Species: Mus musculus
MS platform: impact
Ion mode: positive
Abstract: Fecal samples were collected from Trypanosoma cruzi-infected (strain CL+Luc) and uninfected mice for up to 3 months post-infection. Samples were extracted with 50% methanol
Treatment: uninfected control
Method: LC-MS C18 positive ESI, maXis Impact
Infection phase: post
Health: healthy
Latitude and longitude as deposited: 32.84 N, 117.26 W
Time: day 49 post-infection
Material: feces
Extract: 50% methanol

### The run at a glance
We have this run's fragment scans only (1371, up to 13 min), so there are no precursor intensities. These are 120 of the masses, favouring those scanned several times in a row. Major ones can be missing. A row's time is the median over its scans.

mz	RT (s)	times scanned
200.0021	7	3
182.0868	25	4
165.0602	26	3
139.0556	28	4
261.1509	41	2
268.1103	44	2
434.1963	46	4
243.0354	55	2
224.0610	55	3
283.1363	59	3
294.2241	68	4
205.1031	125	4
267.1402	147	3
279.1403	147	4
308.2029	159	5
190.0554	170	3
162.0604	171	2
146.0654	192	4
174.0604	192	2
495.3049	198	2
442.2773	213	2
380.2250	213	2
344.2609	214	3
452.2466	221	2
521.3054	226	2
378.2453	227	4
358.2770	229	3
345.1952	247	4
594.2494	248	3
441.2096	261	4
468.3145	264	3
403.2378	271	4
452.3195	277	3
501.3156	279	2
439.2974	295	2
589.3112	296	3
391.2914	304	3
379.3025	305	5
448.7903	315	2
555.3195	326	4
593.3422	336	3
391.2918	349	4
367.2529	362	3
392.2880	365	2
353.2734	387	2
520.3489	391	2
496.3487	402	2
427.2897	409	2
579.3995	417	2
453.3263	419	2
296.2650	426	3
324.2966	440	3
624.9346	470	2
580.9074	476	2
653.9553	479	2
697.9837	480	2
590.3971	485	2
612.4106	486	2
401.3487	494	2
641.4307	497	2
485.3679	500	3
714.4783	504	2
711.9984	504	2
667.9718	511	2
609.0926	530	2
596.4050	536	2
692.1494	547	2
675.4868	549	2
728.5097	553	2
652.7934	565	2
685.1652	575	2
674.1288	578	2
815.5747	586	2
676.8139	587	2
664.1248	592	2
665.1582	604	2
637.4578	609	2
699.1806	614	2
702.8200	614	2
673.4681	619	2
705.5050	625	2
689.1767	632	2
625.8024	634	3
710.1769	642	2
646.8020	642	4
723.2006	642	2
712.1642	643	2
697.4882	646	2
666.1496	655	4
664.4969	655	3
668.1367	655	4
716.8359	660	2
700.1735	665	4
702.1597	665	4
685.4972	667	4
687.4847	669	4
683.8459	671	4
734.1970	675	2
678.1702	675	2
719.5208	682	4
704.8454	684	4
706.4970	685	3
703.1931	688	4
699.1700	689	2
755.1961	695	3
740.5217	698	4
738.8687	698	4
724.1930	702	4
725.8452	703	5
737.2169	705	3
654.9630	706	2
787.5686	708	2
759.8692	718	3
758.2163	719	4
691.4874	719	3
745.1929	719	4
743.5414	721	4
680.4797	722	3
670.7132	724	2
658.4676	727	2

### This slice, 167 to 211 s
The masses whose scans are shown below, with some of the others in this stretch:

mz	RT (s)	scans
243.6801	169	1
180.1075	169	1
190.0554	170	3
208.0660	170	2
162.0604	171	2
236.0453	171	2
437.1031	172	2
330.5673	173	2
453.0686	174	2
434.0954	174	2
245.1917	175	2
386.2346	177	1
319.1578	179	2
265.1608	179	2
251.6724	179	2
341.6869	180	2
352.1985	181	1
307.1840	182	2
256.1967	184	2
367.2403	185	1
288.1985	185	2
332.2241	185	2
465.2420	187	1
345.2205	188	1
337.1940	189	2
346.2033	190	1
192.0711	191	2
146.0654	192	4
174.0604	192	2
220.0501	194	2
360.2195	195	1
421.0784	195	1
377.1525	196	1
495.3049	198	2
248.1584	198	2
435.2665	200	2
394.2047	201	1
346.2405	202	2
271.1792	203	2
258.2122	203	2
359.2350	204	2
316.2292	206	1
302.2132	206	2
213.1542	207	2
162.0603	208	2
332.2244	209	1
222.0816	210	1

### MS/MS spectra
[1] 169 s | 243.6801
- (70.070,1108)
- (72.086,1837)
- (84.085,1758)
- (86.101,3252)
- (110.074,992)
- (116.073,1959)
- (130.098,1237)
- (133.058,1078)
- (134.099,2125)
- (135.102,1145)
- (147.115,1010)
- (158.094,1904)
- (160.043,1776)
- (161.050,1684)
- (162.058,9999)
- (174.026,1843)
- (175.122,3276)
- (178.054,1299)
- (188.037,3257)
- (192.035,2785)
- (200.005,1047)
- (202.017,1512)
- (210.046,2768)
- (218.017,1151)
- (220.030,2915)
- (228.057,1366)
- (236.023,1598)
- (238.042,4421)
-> Formula: undetermined. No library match.

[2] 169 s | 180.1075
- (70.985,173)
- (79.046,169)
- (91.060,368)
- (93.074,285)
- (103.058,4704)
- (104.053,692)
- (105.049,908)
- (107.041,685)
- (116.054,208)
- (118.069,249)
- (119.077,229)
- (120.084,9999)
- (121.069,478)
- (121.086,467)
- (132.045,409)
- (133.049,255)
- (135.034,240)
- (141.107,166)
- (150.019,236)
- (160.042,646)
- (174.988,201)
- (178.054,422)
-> Candidate ion formulas, none certain: C7H18NO2S+ 0.24. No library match.

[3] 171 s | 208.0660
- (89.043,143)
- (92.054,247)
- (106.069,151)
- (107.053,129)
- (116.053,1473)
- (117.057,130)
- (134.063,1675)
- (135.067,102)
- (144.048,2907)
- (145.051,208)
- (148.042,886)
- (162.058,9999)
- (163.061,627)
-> Ion C7H14NO4S+, likely [M+H]+ of C7H13NO4S; structure open. Confidence 0.83. Likely class: Carboxylic acids and derivatives.
Peaks: 116.053: C5H10NS+ loss of C2H4O4 | 134.063: C5H12NOS+ loss of C2H2O3 | 144.048: C6H10NOS+ loss of CH2O2 + H2O | 148.042: C5H10NO2S+ loss of C2H4O2 | 162.058: C6H12NO2S+ loss of CH2O2

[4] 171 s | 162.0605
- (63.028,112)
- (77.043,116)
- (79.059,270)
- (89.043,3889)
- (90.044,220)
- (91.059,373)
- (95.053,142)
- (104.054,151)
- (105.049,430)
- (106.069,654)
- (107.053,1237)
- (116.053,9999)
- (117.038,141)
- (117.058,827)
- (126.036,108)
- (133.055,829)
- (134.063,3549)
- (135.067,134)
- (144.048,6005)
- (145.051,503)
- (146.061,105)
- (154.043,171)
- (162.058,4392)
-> Candidate ion formulas, none certain: C6H12NO2S+ 0.73. Top candidate: [M+H]+ of C6H11NO2S. Assuming C6H12NO2S+: fragments: 144.048 C6H10NOS+, 134.063 C5H12NOS+, 116.053 C5H10NS+, 107.053 C4H11OS+, 106.069 C4H12NS+, 89.043 C4H9S+. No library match.

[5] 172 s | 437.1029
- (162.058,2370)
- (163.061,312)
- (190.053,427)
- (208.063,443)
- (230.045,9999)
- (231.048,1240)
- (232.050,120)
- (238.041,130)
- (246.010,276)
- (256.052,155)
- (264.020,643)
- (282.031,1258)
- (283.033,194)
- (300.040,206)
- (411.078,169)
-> Best ion formula, uncertain: C20H18N2NaO8+. Confidence 0.87.
Peaks: 208.063: C10H10NO4+

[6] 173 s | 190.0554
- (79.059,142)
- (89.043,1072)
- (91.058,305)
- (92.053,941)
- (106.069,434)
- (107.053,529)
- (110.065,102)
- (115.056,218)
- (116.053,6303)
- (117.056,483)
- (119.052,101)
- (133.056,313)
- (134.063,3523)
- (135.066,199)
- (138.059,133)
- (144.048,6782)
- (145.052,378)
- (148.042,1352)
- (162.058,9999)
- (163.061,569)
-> Comes out with scan 3, and together they fit one molecule, C7H13NO4S, as [M+H]+ there and [M+H-H2O]+ here. The ion is then C7H12NO3S+.
Peaks: 89.043: C4H9S+ loss of C3H3NO3 | 92.053: C3H10NS+ loss of C4H2O3 | 106.069: C4H12NS+ loss of C3O3 | 107.053: C4H11OS+ loss of C3HNO2 | 116.053: C5H10NS+ loss of C2H2O3 | 134.063: C5H12NOS+ loss of C2O2 | 144.048: C6H10NOS+ loss of CH2O2
Chance of each structure for C7H11NO3S [M+H]+: 0.13 CC(NC1CCSC1=O)C(=O)O | 0.87 not listed

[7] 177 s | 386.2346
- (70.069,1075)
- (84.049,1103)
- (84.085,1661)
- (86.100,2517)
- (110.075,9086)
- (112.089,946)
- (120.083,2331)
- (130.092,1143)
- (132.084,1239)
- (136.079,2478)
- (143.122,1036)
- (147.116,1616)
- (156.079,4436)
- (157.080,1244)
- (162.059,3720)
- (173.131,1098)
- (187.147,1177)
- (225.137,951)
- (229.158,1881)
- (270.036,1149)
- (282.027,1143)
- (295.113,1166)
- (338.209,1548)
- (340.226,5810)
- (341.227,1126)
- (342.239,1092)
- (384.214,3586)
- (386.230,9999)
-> Formula: undetermined. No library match.

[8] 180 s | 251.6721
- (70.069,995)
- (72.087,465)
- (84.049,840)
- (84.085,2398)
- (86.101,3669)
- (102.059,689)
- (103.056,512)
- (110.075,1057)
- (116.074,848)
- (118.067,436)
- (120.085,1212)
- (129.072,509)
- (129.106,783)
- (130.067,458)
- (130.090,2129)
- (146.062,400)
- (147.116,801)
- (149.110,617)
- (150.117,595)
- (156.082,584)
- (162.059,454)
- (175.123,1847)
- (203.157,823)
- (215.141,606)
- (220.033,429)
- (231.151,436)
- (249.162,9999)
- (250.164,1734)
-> Formula: undetermined. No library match.

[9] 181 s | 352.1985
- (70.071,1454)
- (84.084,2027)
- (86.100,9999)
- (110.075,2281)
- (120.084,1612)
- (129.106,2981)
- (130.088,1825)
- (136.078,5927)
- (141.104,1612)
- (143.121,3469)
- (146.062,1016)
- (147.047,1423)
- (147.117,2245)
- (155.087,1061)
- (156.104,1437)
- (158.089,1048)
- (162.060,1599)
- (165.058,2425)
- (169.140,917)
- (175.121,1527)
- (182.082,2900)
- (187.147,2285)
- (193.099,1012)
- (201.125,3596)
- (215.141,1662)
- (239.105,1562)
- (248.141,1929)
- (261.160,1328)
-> Fragments with one fitting formula: 155.087 C12H11+, 141.104 C7H13N2O+, 130.088 C6H12NO2+. Formula: undetermined. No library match.

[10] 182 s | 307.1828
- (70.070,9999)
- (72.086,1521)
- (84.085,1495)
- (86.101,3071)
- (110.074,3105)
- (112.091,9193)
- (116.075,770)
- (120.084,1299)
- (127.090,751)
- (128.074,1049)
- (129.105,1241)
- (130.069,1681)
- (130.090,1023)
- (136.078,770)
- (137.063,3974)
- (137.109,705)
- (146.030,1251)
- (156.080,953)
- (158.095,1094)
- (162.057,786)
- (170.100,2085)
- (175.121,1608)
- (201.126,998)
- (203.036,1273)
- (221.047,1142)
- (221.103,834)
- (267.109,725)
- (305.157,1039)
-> Fragments with one fitting formula: 137.109 C8H13N2+, 136.078 C8H10NO+. Formula: undetermined. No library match.

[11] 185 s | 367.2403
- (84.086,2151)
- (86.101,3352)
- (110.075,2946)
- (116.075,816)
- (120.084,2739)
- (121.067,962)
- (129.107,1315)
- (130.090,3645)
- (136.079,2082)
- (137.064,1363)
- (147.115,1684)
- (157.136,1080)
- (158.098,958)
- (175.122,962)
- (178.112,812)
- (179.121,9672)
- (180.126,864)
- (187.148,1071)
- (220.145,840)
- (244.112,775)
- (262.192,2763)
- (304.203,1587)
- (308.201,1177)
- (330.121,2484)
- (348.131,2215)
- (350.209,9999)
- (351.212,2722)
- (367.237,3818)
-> Fragments with one fitting formula: 158.098 C11H12N+, 157.136 C8H17N2O+. Formula: undetermined. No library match.

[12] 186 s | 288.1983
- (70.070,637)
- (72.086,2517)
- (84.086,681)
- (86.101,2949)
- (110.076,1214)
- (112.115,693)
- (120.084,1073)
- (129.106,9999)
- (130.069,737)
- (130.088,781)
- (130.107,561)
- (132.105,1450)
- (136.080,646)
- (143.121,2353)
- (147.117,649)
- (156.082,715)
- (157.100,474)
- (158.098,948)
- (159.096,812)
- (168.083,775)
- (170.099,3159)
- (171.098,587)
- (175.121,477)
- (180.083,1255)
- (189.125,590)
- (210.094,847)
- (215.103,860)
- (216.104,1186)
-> Fragments with one fitting formula: 158.098 C11H12N+, 156.082 C11H10N+, 130.088 C6H12NO2+. Formula: undetermined. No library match.

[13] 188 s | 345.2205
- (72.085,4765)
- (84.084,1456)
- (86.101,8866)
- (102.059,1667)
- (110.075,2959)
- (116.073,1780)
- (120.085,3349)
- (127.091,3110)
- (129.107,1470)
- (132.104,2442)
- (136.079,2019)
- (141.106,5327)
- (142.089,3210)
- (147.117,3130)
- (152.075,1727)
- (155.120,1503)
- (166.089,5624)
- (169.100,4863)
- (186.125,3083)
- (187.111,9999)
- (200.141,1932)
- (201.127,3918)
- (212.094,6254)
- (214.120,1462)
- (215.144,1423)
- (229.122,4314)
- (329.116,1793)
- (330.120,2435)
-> Fragments with one fitting formula: 155.120 C8H15N2O+, 132.104 C6H14NO2+. Formula: undetermined. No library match.

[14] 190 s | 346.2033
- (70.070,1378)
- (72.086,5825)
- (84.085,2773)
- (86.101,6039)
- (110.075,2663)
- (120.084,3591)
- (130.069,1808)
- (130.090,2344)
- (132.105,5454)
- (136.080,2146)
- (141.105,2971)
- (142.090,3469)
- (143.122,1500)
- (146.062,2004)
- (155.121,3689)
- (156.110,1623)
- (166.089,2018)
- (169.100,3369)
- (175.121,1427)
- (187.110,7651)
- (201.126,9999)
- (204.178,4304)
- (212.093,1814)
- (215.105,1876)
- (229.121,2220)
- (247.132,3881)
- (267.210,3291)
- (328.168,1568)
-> Mass differences fit C8H13NO5 to 143.122. Formula: undetermined. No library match.

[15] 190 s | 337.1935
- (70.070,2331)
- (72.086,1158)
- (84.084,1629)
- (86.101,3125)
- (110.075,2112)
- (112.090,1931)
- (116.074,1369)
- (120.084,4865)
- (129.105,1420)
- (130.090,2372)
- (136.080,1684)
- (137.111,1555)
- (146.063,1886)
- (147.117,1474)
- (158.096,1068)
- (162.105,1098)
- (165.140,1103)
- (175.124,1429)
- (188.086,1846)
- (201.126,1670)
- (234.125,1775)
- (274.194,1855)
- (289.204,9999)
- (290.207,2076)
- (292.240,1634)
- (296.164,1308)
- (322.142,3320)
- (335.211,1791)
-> Reads as calcium adduct ion (CaC18H33OS+). Confidence 0.52.

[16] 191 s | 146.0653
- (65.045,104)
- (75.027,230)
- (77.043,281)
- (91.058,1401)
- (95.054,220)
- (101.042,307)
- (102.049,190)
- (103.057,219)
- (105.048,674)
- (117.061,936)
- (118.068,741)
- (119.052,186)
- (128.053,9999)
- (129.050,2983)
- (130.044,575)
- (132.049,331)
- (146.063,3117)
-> Best ion formula, uncertain: C6H12NOS+. This scan alone may not settle the call. Confidence 0.50.
Peaks: 91.058: C4H11S+ loss of C2HNO | 118.068: C5H12NS+ loss of CO | 128.053: C6H10NS+ loss of H2O | 146.063: precursor

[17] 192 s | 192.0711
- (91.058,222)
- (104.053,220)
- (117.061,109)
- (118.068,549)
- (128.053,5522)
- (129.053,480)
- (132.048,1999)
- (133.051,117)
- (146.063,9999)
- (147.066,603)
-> [M+H]+ of C7H13NO3S; best candidate, uncertain: N-acetyl-dl-methionine, CSCCC(NC(C)=O)C(=O)O. Confidence 0.52. Likely class: Carboxylic acids and derivatives.
Peaks: 118.068: C5H12NS+ loss of C2H2O3 | 128.053: C6H10NS+ loss of CH2O2 + H2O | 132.048: C5H10NOS+ loss of C2H4O2 | 146.063: C6H12NOS+ loss of CH2O2
Chance of each structure for C7H13NO3S [M+H]+: 0.52 N-acetyl-dl-methionine, CSCCC(NC(C)=O)C(=O)O | 0.05 CC(=O)CNC(CCS)C(=O)O | 0.43 not listed

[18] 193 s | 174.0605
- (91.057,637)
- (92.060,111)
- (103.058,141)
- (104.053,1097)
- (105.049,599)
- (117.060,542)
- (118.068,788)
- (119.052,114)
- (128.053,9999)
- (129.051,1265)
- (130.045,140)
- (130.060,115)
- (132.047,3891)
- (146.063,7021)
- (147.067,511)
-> Appears at about the same time as scan 17, and together they fit one molecule, C7H13NO3S, as [M+H]+ there and [M+H-H2O]+ here. That would make the ion C7H12NO2S+.
Peaks: 91.057: C4H11S+ loss of C3HNO2 | 104.053: C4H10NS+ loss of C3H2O2 | 118.068: C5H12NS+ loss of C2O2 | 128.053: C6H10NS+ loss of CH2O2 | 132.047: C5H10NOS+ loss of C2H2O | 146.063: C6H12NOS+ loss of CO
Chance of each structure for C7H13NO3S [M+H-H2O]+: 0.21 N-acetyl-dl-methionine, CSCCC(NC(C)=O)C(=O)O | 0.79 not listed

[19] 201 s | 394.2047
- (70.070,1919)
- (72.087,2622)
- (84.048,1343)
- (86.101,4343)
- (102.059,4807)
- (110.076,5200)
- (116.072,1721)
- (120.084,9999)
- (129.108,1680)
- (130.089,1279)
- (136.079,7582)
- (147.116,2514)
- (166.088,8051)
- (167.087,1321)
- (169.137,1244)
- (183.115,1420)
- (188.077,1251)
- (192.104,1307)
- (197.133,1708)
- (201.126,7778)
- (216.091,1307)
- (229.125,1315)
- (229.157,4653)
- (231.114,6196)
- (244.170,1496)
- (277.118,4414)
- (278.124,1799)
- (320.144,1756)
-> Fragments with one fitting formula: 116.072 C5H10NO2+. Formula: undetermined. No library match.

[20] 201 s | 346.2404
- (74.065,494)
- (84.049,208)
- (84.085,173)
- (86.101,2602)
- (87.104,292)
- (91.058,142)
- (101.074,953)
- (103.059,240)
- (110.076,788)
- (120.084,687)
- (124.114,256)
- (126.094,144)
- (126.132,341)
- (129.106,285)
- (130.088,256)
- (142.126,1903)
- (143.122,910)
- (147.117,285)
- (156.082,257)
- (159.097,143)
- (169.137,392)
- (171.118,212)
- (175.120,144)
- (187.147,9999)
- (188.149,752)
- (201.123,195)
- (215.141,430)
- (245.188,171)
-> Best ion formula, uncertain: C21H32NO3+. This scan alone may not settle the call.

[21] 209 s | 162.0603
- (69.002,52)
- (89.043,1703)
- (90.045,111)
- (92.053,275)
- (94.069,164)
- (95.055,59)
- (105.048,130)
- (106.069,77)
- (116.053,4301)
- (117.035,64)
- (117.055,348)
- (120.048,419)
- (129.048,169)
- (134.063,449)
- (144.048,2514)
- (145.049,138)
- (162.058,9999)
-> Composition C6H12NO2S+; not identified further. This scan alone may not settle the call. Confidence 0.91.
Peaks: 89.043: C4H9S+ loss of C2H3NO2 | 92.053: C3H10NS+ loss of C3H2O2 | 116.053: C5H10NS+ loss of CH2O2 | 120.048: C4H10NOS+ loss of C2H2O | 134.063: C5H12NOS+ loss of CO | 144.048: C6H10NOS+ loss of H2O | 162.058: precursor

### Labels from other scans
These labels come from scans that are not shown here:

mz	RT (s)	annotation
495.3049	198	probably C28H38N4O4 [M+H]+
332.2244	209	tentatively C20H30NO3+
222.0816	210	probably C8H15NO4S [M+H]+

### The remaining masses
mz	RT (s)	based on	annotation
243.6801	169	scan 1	no label
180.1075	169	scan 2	no label
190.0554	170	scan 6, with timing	probably [M+H-H2O]+ of the molecule that gives 208.0660 (C7H13NO4S)
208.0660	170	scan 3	probably C7H13NO4S [M+H]+
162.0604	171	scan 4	no label
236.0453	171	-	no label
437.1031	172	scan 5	tentatively C20H18N2NaO8+
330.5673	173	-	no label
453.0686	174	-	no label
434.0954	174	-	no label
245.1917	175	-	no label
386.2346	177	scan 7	no label
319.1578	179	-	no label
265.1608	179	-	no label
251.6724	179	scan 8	no label
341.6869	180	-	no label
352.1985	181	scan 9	no label
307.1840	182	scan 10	no label
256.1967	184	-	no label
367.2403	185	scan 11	no label
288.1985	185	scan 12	no label
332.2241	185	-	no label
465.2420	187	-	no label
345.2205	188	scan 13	no label
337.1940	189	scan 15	probably a calcium adduct ion
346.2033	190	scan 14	no label
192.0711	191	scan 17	tentatively N-acetyl-dl-methionine, C7H13NO3S [M+H]+
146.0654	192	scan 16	tentatively C6H12NOS+
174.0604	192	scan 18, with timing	probably [M+H-H2O]+ of the molecule that gives 192.0711 (tentatively N-acetyl-dl-methionine)
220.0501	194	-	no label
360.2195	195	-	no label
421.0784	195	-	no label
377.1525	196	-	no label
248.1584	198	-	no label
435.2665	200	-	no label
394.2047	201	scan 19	no label
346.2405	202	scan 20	tentatively C21H32NO3+
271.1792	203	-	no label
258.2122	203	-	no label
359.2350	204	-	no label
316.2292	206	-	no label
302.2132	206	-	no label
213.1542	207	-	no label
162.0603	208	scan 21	probably C6H12NO2S+

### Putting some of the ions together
- At 170 s, 2 masses probably come from one molecule, C7H13NO4S: 208.0660 [M+H]+ and 190.0554 [M+H-H2O]+.
- At 191 s, 2 masses probably come from one molecule, tentatively N-acetyl-dl-methionine (C7H13NO3S): 192.0711 [M+H]+ and 174.0604 [M+H-H2O]+.